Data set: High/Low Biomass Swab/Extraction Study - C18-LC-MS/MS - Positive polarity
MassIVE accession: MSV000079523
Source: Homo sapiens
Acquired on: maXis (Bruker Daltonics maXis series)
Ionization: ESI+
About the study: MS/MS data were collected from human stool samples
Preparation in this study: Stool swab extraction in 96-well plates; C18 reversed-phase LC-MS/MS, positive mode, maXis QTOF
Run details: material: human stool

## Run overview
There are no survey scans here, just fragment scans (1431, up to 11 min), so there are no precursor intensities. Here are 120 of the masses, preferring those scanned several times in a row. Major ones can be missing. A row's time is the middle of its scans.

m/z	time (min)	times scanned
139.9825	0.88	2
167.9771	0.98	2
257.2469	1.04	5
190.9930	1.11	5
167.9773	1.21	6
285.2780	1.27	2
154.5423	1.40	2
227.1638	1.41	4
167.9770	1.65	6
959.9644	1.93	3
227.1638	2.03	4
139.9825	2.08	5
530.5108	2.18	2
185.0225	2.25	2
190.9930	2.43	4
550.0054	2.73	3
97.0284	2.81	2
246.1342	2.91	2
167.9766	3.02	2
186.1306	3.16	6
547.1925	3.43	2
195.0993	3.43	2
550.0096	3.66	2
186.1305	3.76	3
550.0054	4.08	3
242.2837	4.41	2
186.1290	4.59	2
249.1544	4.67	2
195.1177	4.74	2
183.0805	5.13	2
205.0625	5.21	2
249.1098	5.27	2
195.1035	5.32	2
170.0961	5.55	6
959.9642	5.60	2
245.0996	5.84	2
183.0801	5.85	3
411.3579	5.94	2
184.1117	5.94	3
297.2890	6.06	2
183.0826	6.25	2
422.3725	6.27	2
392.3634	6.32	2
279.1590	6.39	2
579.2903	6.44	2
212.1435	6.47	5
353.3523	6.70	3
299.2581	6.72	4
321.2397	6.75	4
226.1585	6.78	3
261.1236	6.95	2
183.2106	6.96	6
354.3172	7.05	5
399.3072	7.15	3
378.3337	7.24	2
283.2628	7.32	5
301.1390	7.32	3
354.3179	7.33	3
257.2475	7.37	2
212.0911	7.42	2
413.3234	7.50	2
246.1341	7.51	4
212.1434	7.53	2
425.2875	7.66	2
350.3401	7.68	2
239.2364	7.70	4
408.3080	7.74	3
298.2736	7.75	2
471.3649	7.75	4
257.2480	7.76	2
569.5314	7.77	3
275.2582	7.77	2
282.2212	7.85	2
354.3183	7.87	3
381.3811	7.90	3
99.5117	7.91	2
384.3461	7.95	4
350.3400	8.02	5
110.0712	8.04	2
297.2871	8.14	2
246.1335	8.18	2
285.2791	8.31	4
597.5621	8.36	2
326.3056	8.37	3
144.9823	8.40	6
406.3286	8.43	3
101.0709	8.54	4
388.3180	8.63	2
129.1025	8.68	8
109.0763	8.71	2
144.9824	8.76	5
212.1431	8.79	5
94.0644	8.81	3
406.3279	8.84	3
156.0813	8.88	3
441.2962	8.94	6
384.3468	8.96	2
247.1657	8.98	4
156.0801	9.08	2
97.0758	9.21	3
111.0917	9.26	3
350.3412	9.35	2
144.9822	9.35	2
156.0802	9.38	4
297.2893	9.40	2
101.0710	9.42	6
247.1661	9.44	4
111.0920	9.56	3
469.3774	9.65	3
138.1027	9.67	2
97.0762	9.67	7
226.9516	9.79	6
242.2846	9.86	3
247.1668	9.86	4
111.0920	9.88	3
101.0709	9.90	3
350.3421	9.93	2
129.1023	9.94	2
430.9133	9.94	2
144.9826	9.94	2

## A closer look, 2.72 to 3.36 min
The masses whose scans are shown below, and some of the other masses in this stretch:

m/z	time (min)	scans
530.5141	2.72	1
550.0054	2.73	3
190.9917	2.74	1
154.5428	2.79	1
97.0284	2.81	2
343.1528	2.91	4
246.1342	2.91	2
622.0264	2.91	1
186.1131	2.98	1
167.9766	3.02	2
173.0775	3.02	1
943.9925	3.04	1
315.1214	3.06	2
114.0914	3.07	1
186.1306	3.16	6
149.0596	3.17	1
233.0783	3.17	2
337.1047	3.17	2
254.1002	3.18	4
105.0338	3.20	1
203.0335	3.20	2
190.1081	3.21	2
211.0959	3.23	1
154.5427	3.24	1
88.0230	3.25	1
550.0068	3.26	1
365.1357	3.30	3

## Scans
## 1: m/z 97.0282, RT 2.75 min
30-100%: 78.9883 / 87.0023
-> Ion formula probably C5H5O2+. May be an in-source fragment. Some main peaks are unassigned, so the spectrum may be mixed.

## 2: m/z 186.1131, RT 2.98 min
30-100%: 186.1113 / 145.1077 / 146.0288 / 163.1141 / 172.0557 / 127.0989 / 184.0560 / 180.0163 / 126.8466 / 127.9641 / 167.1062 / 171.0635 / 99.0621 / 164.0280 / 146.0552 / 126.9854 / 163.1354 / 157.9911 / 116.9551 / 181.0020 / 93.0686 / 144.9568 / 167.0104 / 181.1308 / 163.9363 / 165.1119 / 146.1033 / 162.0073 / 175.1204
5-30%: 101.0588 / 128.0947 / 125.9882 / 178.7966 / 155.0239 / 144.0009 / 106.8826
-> Ion formula probably C9H16NO3+. Some main peaks are unassigned, so the spectrum may be mixed.

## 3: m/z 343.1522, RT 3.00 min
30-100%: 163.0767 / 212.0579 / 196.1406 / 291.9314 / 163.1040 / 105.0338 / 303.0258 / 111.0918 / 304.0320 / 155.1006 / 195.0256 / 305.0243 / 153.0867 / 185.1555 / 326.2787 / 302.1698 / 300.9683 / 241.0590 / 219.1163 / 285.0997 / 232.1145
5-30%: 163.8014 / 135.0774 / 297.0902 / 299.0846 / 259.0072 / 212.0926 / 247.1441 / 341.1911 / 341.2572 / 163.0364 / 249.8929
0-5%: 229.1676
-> Ion formula probably C20H23O5+. A better scan would help confirm this. Some main peaks are unassigned, so the spectrum may be mixed.

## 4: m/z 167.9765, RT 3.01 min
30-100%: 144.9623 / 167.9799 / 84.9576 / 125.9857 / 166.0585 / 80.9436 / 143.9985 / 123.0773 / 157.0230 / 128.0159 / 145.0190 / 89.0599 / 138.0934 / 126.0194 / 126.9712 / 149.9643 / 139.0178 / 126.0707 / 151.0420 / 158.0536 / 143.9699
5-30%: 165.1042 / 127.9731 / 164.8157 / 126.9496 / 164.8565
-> No annotation.

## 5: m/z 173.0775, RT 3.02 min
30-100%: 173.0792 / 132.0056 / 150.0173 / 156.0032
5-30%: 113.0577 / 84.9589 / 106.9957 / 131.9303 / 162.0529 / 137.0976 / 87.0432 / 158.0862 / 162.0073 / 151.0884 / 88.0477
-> Possibly a dimer of the ion at 87.0432.

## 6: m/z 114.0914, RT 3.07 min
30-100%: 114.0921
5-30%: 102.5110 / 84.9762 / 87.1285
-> Ion formula probably C6H12NO+. A better scan would help confirm this.

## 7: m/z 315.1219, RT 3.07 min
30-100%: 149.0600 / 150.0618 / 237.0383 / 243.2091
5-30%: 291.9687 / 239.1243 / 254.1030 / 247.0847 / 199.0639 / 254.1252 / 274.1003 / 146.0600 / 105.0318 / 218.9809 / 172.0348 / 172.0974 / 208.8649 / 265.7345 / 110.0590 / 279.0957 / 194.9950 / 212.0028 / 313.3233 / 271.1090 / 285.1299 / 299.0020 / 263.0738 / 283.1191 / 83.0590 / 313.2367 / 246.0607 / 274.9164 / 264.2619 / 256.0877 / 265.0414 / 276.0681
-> Ion formula probably C18H19O5+. A better scan would help confirm this. Some main peaks are unassigned, so the spectrum may be mixed.

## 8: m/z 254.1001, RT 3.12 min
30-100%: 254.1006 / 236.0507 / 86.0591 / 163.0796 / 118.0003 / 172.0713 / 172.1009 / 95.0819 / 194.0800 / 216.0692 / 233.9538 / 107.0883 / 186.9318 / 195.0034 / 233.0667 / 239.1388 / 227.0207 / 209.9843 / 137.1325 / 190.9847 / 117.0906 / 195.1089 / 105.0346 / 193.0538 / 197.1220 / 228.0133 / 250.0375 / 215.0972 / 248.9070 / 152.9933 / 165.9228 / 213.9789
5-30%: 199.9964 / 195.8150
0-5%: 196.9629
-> Losses from the precursor: C2H4O2 to 194.0800. Small ions: 86.0591 C4H8NO+.

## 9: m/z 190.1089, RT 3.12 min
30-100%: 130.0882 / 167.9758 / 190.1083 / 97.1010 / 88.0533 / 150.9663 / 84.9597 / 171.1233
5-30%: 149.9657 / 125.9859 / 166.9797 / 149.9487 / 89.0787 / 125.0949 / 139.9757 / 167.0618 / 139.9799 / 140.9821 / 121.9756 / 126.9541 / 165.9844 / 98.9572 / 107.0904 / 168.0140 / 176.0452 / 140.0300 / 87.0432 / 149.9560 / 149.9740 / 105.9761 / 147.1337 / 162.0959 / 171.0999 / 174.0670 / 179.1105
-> Losses from the precursor: C2H4O2 to 130.0882. Small ions: 97.1010 C7H13+.

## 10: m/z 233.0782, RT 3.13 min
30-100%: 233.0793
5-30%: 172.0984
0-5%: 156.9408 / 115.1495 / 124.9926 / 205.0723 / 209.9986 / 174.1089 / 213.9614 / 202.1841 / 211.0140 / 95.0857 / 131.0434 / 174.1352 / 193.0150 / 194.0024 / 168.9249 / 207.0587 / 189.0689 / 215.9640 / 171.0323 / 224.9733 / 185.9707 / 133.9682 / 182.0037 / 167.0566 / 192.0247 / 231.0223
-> Ion formula probably C11H14NaO4+. This ion alone may not settle the call.

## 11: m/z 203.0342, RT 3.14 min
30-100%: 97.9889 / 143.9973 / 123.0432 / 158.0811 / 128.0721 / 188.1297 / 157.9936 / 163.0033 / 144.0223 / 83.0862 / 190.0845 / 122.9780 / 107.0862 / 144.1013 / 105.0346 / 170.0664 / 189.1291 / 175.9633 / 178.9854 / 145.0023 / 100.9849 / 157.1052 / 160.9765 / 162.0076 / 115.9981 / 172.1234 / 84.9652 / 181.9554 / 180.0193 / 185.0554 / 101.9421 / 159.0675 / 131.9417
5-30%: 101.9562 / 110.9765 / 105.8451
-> Small ions: 128.0721 C6H10NO2+.

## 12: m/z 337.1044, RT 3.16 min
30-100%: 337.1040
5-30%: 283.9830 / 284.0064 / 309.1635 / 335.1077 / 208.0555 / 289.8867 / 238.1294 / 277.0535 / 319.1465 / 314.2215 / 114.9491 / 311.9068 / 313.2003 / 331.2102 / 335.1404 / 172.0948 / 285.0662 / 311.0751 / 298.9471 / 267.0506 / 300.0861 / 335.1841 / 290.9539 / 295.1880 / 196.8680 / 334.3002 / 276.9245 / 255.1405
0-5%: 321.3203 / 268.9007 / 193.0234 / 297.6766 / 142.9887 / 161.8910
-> Ion formula probably C18H18NaO5+. This ion alone may not settle the call.

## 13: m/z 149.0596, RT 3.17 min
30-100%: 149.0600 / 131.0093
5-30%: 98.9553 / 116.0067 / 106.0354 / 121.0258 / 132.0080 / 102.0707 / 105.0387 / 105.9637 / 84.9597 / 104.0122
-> Ion formula probably C9H9O2+. A better scan would help confirm this. Some main peaks are unassigned, so the spectrum may be mixed.

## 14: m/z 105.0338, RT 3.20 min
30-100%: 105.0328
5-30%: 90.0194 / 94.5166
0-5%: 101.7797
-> Ion formula probably C7H5O+. A better scan would help confirm this.

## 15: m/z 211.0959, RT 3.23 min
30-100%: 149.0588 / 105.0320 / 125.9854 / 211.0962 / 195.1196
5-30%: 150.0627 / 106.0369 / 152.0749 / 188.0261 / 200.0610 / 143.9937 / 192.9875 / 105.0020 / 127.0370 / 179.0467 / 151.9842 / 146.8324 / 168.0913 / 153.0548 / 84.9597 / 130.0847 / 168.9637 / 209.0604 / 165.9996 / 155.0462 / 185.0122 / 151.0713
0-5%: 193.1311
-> Ion formula C11H15O4+; adduct and structure open. A better scan would help confirm this.

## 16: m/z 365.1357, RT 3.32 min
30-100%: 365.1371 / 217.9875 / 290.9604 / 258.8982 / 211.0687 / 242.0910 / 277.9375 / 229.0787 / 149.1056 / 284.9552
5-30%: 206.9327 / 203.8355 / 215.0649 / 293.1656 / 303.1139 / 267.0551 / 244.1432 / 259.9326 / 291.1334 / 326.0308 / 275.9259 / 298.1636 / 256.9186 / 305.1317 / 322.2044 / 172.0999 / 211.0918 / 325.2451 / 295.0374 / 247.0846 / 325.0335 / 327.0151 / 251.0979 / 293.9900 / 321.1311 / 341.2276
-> Ion formula probably C20H22NaO5+. This ion alone may not settle the call. Some main peaks are unassigned, so the spectrum may be mixed.

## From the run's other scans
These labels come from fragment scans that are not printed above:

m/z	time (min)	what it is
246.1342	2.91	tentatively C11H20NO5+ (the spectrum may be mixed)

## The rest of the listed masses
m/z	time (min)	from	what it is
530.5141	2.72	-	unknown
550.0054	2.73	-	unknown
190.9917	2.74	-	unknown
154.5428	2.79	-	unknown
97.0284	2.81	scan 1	tentatively C5H5O2+ (the spectrum may be mixed)
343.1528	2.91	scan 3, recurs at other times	tentatively C20H23O5+ (the spectrum may be mixed) (perhaps background, or a peak's tail)
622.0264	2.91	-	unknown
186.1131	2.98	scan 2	tentatively C9H16NO3+ (the spectrum may be mixed)
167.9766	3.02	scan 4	unknown
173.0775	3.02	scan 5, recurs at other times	unknown (perhaps background, or a peak's tail)
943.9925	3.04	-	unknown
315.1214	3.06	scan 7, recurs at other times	tentatively C18H19O5+ (the spectrum may be mixed) (perhaps background, or a peak's tail)
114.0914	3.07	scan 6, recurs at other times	tentatively C6H12NO+ (perhaps background, or a peak's tail)
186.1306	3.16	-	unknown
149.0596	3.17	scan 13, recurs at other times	tentatively C9H9O2+ (the spectrum may be mixed) (perhaps background, or a peak's tail)
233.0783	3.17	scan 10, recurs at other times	tentatively C11H14NaO4+ (perhaps background, or a peak's tail)
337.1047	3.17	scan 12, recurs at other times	tentatively C18H18NaO5+ (perhaps background, or a peak's tail)
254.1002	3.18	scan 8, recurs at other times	unknown (perhaps background, or a peak's tail)
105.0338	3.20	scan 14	tentatively C7H5O+
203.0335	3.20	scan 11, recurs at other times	unknown (perhaps background, or a peak's tail)
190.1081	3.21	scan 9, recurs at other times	unknown (perhaps background, or a peak's tail)
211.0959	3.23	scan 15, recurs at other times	probably C11H15O4+ (perhaps background, or a peak's tail)
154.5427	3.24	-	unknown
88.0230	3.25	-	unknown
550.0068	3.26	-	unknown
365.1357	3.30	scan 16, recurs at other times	tentatively C20H22NaO5+ (the spectrum may be mixed) (perhaps background, or a peak's tail)